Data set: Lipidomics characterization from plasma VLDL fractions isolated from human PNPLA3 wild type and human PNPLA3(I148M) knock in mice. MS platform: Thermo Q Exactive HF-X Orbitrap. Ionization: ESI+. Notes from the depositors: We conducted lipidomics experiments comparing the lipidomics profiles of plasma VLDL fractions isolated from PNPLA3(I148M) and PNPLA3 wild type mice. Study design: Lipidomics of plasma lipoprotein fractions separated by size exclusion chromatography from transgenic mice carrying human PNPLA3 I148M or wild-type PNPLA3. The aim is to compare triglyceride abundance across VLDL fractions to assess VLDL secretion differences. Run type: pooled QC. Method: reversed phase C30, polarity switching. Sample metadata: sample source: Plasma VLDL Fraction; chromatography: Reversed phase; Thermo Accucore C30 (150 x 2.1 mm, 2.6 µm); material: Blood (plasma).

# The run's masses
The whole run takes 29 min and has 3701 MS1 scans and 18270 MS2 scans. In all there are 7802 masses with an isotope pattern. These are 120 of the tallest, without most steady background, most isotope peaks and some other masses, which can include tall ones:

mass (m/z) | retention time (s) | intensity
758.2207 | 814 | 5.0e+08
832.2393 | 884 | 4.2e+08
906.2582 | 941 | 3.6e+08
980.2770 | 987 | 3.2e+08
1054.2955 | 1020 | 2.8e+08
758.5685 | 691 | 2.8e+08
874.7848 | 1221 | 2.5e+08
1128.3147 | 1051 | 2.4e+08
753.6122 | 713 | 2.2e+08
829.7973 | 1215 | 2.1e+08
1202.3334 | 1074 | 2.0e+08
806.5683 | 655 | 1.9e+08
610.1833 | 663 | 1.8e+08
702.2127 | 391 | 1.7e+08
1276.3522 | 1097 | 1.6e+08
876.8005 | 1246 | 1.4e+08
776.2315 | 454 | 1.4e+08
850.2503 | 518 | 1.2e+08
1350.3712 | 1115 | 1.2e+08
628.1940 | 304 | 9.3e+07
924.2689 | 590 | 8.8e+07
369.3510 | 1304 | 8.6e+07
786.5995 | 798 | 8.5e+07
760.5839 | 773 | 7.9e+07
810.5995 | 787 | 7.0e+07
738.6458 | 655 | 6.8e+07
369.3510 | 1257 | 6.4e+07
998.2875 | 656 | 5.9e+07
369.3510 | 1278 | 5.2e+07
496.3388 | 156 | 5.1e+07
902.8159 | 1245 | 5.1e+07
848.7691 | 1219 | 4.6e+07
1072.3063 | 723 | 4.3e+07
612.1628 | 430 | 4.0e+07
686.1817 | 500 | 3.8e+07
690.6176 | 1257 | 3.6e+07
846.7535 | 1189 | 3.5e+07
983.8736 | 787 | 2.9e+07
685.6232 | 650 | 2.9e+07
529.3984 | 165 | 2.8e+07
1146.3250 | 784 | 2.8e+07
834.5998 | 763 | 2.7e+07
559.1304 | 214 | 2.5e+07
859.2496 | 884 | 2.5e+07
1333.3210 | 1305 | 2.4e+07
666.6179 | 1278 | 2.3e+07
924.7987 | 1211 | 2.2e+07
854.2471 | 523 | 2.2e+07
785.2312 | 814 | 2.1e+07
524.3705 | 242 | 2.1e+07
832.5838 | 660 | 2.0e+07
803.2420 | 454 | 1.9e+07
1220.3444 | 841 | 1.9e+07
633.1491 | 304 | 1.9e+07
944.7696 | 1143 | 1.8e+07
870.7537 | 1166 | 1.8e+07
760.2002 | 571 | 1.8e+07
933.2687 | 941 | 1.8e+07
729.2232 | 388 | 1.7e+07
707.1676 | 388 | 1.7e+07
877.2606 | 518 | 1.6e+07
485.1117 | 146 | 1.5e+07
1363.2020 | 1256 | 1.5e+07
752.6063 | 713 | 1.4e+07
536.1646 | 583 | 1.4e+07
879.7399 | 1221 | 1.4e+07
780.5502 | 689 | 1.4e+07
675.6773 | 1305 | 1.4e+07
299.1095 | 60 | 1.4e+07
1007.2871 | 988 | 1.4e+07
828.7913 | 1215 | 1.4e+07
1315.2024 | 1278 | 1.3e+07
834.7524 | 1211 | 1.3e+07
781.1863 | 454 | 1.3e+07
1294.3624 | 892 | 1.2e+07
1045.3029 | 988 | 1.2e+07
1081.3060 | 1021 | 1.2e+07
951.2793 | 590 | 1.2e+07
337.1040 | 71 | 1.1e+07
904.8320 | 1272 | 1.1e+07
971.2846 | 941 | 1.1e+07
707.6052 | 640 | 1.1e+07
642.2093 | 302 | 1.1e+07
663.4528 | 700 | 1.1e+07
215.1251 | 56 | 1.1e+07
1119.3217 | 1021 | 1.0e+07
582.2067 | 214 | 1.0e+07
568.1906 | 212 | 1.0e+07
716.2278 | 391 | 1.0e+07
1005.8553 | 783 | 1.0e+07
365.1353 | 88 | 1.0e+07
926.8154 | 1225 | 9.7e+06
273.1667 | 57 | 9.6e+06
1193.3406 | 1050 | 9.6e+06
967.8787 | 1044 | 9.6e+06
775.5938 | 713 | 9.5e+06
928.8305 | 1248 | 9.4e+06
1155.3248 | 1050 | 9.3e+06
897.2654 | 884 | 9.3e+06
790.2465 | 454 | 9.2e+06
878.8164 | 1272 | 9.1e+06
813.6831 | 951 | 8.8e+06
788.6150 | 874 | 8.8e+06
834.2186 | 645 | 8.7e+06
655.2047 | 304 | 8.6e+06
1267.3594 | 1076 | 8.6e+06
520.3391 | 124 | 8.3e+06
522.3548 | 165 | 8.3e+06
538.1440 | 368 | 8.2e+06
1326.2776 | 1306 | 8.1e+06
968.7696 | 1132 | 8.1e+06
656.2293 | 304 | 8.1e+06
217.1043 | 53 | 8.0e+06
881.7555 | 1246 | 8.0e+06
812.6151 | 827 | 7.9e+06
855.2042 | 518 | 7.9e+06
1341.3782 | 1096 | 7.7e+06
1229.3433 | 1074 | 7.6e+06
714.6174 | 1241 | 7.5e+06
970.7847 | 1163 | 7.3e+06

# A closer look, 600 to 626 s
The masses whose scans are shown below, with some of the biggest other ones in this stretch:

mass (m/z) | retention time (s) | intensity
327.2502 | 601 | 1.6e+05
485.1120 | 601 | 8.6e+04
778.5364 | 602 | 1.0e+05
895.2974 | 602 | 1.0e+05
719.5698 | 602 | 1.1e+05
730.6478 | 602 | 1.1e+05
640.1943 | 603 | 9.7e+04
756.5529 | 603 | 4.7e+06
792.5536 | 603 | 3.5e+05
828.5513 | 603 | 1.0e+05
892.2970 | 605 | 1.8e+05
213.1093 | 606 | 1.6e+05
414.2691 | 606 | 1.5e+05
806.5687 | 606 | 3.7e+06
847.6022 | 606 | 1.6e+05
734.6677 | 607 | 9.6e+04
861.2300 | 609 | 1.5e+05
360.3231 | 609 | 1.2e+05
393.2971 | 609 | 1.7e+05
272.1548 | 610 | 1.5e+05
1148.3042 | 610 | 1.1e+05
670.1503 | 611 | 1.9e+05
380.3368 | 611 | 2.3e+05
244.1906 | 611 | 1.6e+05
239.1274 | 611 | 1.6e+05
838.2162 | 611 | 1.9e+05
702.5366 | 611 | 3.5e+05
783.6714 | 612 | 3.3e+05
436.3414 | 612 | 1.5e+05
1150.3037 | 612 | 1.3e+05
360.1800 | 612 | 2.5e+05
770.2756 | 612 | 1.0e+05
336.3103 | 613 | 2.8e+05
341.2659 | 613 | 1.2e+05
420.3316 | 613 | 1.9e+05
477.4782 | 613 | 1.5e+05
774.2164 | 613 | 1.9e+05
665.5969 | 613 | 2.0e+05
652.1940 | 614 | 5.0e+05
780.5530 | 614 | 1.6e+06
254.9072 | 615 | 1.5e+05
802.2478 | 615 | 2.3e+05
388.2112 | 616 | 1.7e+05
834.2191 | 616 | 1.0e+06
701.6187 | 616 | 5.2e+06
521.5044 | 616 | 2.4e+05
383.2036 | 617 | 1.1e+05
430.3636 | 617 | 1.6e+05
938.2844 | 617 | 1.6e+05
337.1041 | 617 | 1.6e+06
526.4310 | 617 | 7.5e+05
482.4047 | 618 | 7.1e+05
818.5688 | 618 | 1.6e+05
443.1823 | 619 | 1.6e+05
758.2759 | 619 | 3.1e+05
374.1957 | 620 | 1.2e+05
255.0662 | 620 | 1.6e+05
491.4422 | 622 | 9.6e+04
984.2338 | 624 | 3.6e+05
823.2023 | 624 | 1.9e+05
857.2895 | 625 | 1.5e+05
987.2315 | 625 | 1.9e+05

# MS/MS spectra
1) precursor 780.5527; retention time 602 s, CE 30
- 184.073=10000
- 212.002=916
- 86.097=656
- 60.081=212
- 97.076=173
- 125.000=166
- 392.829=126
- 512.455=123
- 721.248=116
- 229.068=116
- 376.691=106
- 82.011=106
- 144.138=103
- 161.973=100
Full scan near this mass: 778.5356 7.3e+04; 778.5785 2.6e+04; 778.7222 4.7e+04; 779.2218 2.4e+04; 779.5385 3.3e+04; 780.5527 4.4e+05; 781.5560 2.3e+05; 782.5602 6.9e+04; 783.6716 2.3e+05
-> [M+H]+ of PC 36:5, C44H78NO8P (rule-based lipid annotation).
Peak assignments:
184.073 C5H15NO4P+
86.097 C5H12N+

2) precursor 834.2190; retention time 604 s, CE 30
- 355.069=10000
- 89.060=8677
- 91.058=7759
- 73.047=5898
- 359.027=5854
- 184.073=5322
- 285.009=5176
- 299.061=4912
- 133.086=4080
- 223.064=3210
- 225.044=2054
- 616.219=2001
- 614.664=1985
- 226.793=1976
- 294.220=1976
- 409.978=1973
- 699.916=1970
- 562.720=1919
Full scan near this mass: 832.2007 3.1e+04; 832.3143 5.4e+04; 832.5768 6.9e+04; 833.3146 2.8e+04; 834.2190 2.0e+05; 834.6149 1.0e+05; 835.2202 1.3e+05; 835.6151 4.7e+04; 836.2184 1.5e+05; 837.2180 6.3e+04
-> Reads as siloxane background ion. A better scan would help confirm this. Estimated probability 0.93.

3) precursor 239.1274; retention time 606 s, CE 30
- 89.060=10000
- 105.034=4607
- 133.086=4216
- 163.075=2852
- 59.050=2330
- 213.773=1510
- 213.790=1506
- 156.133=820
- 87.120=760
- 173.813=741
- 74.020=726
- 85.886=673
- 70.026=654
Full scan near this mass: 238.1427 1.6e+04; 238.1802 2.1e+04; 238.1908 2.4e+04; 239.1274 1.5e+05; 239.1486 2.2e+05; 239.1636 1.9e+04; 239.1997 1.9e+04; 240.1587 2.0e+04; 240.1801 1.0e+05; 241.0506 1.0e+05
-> Ion C13H19O4+, likely [M+H]+ of C13H18O4; structure open. Estimated probability 0.92. Class: Benzene and substituted derivatives.
Peak assignments:
163.075 C10H11O2+ loss of C3H8O2
133.086 C6H13O3+ loss of C7H6O
105.034 C7H5O+ loss of C6H14O3
89.060 C4H9O2+ loss of C9H10O2
59.050 C3H7O+ loss of C10H12O3

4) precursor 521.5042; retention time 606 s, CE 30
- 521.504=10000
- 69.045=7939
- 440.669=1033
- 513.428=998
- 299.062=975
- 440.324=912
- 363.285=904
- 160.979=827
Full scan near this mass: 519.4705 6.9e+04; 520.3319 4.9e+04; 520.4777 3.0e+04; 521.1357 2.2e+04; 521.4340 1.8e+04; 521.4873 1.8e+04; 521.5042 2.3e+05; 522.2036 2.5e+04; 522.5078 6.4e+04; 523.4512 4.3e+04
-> Small ions: 69.045 C3H5N2+. Tentative formulas, best first: C33H65N2O2+ 0.29.

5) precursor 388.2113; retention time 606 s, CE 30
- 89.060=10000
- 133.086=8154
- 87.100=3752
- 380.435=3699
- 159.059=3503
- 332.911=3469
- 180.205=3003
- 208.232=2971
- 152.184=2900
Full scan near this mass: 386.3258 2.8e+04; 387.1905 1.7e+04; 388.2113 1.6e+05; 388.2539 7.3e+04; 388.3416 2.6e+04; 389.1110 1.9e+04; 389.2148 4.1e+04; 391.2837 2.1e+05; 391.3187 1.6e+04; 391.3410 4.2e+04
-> Ion formula probably C22H30NO5+. Some main peaks are unassigned, so the spectrum may be mixed.

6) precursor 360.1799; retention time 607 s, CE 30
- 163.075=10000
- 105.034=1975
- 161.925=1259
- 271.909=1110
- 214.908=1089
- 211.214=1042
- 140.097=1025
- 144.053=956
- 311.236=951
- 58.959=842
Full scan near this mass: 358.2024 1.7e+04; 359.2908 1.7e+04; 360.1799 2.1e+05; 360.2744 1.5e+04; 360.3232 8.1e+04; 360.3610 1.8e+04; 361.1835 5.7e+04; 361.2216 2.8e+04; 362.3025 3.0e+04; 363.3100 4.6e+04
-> Ion formula probably C20H26NO5+. Estimated probability 0.87.
Peak assignments:
163.075 C10H11O2+ loss of C10H15NO3
105.034 C7H5O+
Possible structures for C20H22O5 [M+NH4]+ (probability):
Di(propylene glycol) dibenzoate, CC(COCC(C)OC(=O)c1ccccc1)OC(=O)c1ccccc1 0.16
none of these 0.84

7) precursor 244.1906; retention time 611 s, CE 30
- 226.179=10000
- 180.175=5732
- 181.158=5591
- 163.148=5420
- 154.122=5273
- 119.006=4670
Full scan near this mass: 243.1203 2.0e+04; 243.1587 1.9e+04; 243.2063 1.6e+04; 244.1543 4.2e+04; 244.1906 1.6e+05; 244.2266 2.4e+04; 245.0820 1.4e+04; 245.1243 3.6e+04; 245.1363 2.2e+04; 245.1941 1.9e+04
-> Ion formula C13H26NO3+; adduct and structure open. Estimated probability 0.99.
Peak assignments:
181.158 C12H21O+ loss of CH5NO2
180.175 C12H22N+ loss of CH2O2 + H2O
163.148 C12H19+
154.122 C9H16NO+ loss of C4H10O2

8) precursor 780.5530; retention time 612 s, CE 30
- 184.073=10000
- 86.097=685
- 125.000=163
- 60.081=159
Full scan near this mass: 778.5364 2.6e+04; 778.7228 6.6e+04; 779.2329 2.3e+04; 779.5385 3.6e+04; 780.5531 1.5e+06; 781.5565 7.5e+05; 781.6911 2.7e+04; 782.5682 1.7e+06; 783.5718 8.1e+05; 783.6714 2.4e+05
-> Ion C44H79NO8P+, likely [M+H]+ of C44H78NO8P; structure open. Estimated probability 1.00. Class: Glycerophospholipids.
Peak assignments:
184.073 C5H15NO4P+
86.097 C5H12N+

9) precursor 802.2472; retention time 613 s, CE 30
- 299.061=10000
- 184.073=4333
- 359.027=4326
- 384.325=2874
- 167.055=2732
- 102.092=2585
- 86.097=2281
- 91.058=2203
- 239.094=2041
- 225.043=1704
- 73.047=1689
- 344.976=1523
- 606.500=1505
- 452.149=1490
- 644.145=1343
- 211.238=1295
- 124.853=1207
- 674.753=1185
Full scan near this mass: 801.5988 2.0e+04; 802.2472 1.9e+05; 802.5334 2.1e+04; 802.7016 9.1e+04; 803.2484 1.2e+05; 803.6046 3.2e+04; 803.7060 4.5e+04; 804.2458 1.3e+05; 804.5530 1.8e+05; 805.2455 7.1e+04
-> Small ions: 102.092 C5H12NO+, 86.097 C5H12N+.

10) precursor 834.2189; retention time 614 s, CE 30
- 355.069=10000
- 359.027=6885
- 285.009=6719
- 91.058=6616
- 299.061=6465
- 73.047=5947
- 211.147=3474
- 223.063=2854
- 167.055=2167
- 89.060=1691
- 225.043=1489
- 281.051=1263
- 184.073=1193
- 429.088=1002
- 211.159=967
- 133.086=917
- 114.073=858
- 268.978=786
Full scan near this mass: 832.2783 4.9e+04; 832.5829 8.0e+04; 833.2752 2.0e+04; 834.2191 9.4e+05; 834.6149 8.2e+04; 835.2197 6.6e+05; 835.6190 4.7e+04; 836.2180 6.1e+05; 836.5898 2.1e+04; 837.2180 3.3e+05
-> Small ions: 133.086 C6H13O3+, 89.060 C4H9O2+. Possible markers: 89.060 (polyethylene glycol unit).

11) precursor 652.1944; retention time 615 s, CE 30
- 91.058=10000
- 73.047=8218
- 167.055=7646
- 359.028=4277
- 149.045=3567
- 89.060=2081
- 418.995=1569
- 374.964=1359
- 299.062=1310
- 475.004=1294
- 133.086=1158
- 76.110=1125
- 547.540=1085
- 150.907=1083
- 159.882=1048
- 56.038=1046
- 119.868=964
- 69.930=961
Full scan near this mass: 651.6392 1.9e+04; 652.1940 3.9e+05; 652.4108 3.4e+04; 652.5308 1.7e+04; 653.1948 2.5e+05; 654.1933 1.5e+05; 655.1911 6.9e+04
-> Small ions: 149.045 C5H9O5+, 133.086 C6H13O3+, 89.060 C4H9O2+. Possible markers: 89.060 (polyethylene glycol unit).

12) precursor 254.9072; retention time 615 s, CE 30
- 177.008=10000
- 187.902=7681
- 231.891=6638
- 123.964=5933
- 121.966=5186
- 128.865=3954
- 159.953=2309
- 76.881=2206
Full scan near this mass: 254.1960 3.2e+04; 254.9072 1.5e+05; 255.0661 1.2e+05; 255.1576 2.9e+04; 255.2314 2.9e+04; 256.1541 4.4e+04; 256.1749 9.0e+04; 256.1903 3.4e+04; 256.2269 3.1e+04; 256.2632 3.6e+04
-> Reads as inorganic or metal-containing ion. Estimated probability 0.80. The spectrum may be mixed.

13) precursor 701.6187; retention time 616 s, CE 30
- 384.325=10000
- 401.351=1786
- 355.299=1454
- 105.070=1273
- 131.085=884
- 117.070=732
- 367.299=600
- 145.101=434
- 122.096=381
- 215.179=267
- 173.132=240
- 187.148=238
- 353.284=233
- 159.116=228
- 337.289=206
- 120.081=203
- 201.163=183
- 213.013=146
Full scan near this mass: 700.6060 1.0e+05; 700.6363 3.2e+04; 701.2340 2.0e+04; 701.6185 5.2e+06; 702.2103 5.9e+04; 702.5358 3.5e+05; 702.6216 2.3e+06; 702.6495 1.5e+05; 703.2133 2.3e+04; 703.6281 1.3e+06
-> Ion formula probably C44H81N2O4+. Estimated probability 0.67.
Peak assignments:
145.101 C11H13+
131.085 C10H11+
117.070 C9H9+
105.070 C8H9+
Possible structures for C44H80N2O4 [M+H]+ (probability):
CCCCCCC(O)CCCCCCCCCCC(=O)NCc1cccc(CNC(=O)CCCCCCCCCCC(O)CCCCCC)c1 0.51
none of these 0.49

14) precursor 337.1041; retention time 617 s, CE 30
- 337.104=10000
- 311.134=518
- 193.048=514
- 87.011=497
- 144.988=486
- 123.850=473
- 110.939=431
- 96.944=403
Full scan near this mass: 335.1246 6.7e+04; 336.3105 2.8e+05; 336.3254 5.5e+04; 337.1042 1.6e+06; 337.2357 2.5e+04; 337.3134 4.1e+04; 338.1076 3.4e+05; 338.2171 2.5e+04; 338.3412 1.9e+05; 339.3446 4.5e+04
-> Ion formula probably C18H18NaO5+. Another ion of the same compound would help confirm this.

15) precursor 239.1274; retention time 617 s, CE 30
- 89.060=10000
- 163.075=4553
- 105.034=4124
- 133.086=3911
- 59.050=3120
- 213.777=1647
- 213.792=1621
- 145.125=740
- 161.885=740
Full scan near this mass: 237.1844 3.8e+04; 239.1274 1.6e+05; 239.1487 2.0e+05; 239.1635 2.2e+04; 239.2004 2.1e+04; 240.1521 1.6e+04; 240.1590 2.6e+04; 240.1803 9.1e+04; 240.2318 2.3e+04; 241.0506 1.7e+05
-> Ion C13H19O4+, likely [M+H]+ of C13H18O4; structure open. Estimated probability 0.91. Class: Benzene and substituted derivatives. A better scan would help confirm this. The spectrum may be mixed.
Peak assignments:
163.075 C10H11O2+ loss of C3H8O2
133.086 C6H13O3+ loss of C7H6O
105.034 C7H5O+ loss of C6H14O3
89.060 C4H9O2+ loss of C9H10O2
59.050 C3H7O+ loss of C10H12O3

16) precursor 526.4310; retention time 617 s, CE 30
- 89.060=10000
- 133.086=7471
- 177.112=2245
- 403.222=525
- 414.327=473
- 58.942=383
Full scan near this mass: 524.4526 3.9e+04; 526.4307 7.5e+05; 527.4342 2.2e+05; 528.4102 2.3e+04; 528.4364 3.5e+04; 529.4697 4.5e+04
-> Ion C27H60NO8+, likely [M+NH4]+ of C27H56O8; structure open. Estimated probability 0.95. Class: Organooxygen compounds.
Possible structures for C27H56O8 [M+NH4]+ (probability):
CCCCCCCCCCCCCOCCOCCOCCOCCOCCOCCOCCO 0.19
CCCCCCCCCCCC(C)OCCOCCOCCOCCOCCOCCOCCO (in silico) 0.10
none of these 0.71

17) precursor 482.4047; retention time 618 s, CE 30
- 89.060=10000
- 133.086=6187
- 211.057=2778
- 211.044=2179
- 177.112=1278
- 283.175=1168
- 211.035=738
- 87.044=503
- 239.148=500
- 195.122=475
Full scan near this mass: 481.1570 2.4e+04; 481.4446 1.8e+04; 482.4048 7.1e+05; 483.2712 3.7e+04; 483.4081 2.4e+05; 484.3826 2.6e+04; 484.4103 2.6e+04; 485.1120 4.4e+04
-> Ion C25H56NO7+, likely [M+NH4]+ of C25H52O7; structure open. Estimated probability 0.86. Class: Organooxygen compounds.
Peak assignments:
283.175 C12H27O7+ loss of C13H29N
195.122 C8H19O5+
87.044 C4H7O2+
Possible structures for C25H52O7 [M+NH4]+ (probability):
CCCCCCCCCCCCCOCCOCCOCCOCCOCCOCCO 0.27
CCCCCCCCCCCC(C)OCCOCCOCCOCCOCCOCCO (in silico) 0.08
none of these 0.65

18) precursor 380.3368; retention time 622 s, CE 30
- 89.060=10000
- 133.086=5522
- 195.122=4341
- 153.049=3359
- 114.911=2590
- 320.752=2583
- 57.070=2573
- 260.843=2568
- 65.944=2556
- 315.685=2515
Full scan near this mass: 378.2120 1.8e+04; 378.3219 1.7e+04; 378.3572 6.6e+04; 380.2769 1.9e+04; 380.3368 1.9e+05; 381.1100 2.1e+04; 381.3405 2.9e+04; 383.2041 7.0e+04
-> [M+NH4]+ of C20H42O5; probably 3,6,9,12-Tetraoxatetracosan-1-ol, CCCCCCCCCCCCOCCOCCOCCOCCO or a near isomer. Estimated probability 0.75.
Peak assignments:
195.122 C8H19O5+ loss of C12H27N
57.070 C4H9+

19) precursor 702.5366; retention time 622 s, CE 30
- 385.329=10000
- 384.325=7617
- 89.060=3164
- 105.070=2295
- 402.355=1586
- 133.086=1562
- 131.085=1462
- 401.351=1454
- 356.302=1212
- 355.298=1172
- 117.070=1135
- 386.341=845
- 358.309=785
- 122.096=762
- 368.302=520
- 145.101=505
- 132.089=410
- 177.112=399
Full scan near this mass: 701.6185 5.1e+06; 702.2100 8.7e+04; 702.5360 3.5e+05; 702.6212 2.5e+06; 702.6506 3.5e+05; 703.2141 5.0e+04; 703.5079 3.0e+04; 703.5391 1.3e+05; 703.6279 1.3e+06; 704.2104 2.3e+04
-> Ion formula probably C35H76NO12+. The call may need more than this one scan. The spectrum may be mixed.

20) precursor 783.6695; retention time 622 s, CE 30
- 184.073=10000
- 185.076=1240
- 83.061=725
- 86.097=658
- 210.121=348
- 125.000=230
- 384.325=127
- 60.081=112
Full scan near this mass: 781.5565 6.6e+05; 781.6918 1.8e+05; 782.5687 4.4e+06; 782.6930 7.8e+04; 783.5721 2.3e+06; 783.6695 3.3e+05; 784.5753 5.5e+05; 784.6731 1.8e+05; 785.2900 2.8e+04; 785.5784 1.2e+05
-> Small ions: 86.097 C5H12N+, 83.061 C4H7N2+. The spectrum may be mixed.

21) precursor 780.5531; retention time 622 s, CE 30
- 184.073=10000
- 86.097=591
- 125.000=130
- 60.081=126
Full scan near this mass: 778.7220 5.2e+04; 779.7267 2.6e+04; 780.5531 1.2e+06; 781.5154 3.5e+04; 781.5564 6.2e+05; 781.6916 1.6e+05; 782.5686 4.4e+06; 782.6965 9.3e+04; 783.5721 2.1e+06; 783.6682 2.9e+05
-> Ion C44H79NO8P+, likely [M+H]+ of C44H78NO8P; structure open. Estimated probability 1.00. Class: Glycerophospholipids.
Peak assignments:
184.073 C5H15NO4P+
86.097 C5H12N+

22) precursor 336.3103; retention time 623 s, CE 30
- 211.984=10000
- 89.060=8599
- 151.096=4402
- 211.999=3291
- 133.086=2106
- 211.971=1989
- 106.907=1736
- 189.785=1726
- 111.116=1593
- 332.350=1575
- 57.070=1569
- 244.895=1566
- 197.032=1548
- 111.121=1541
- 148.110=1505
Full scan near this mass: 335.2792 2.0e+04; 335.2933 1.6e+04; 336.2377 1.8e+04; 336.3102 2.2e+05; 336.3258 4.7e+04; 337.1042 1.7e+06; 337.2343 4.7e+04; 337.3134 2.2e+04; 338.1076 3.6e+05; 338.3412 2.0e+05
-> Ion formula probably C18H42NO4+. Some main peaks are unassigned, so the spectrum may be mixed.

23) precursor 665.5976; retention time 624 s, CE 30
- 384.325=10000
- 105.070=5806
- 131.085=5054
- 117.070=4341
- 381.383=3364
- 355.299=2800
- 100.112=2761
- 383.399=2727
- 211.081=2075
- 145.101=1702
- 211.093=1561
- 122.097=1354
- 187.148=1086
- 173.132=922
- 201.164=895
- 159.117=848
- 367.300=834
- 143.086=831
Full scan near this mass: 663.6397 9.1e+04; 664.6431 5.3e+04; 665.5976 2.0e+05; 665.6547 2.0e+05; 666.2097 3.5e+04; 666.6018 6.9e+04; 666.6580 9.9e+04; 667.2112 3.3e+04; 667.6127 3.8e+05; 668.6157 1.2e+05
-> Ion formula probably C44H77N2O2+. Estimated probability 0.53. The spectrum may be mixed.
Peak assignments:
381.383 C24H49N2O+
367.300 C26H39O+
355.299 C25H39O+
201.164 C15H21+
187.148 C14H19+
173.132 C13H17+
159.117 C12H15+
145.101 C11H13+
143.086 C11H11+
131.085 C10H11+
122.097 C8H12N+
117.070 C9H9+
105.070 C8H9+
100.112 C6H14N+
Possible structures for C44H76N2O2 [M+H]+ (probability):
CCCCCCCCC=CCCCCCCCC(=O)NCc1cccc(CNC(=O)CCCCCCCC=CCCCCCCCC)c1 0.08
CCCCCCCCC=CCCCCCCCC(=O)NCc1ccc(CNC(=O)CCCCCCCC=CCCCCCCCC)cc1 0.05
none of these 0.87

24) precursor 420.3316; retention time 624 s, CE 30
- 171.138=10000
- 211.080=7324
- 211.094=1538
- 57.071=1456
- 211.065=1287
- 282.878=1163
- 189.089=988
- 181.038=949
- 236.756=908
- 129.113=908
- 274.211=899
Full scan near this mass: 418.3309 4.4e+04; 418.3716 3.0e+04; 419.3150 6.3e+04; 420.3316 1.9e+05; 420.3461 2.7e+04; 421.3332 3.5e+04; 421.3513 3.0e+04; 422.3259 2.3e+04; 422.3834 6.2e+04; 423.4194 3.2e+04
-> Ion formula probably C22H46NO6+. Estimated probability 0.66.
Peak assignments:
171.138 C10H19O2+
57.071 C4H9+

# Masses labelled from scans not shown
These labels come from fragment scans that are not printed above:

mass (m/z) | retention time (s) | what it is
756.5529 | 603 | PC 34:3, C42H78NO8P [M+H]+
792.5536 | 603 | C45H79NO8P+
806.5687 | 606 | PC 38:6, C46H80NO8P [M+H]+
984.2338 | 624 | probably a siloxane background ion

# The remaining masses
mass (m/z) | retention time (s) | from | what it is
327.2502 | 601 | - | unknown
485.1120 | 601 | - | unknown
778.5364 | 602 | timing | probably [M+Na]+ of the molecule that gives 756.5529 (PC 34:3)
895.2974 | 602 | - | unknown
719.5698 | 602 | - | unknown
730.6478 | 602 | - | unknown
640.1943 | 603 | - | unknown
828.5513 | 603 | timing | probably [M+Na]+ of the molecule that gives 806.5687 (PC 38:6)
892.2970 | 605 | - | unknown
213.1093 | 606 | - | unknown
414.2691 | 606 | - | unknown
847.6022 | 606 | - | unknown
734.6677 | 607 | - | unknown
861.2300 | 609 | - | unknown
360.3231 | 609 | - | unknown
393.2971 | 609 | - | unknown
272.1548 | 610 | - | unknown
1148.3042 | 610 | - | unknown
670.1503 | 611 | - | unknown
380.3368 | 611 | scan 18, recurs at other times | likely 3,6,9,12-Tetraoxatetracosan-1-ol or an isomer, C20H42O5 [M+NH4]+, usually a lab contaminant (perhaps background, or a peak's tail)
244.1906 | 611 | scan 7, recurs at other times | C13H26NO3+ (perhaps background, or a peak's tail)
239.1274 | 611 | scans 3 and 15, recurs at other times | probably C13H18O4 [M+H]+ (perhaps background, or a peak's tail)
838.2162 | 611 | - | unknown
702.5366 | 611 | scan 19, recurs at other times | tentatively C35H76NO12+ (the spectrum may be mixed) (perhaps background, or a peak's tail)
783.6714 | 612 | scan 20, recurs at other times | unknown (perhaps background, or a peak's tail)
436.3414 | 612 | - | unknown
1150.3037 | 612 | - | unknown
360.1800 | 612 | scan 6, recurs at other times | tentatively C20H26NO5+ (perhaps background, or a peak's tail)
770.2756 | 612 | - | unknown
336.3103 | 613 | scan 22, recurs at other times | tentatively C18H42NO4+ (the spectrum may be mixed) (perhaps background, or a peak's tail)
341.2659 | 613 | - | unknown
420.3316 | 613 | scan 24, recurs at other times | tentatively C22H46NO6+ (perhaps background, or a peak's tail)
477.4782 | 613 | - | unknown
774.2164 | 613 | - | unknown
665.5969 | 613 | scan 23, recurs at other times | tentatively C44H77N2O2+ (the spectrum may be mixed) (perhaps background, or a peak's tail)
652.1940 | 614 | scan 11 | unknown
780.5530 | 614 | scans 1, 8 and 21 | PC 36:5, C44H78NO8P [M+H]+
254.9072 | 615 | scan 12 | probably an inorganic or metal-containing ion
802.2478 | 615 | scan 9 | unknown
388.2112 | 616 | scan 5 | tentatively C22H30NO5+ (the spectrum may be mixed)
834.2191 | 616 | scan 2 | probably a siloxane background ion
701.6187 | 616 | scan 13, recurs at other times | tentatively C44H81N2O4+ (perhaps background, or a peak's tail)
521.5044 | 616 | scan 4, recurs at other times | unknown (perhaps background, or a peak's tail)
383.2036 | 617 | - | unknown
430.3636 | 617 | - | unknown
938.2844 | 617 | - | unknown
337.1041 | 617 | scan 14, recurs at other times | tentatively C18H18NaO5+ (perhaps background, or a peak's tail)
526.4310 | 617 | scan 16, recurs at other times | probably C27H56O8 [M+NH4]+ (perhaps background, or a peak's tail)
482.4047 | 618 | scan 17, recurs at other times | probably C25H52O7 [M+NH4]+ (perhaps background, or a peak's tail)
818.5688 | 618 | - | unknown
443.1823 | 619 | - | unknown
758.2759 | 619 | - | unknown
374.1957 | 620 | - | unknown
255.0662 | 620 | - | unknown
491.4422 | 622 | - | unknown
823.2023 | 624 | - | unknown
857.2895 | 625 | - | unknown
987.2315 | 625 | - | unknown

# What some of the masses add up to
- At 603 s, 2 masses probably come from one molecule, PC 34:3 (C42H78NO8P): 756.5529 [M+H]+ and 778.5364 [M+Na]+.
- At 606 s, 2 masses probably come from one molecule, PC 38:6 (C46H80NO8P): 806.5687 [M+H]+ and 828.5513 [M+Na]+.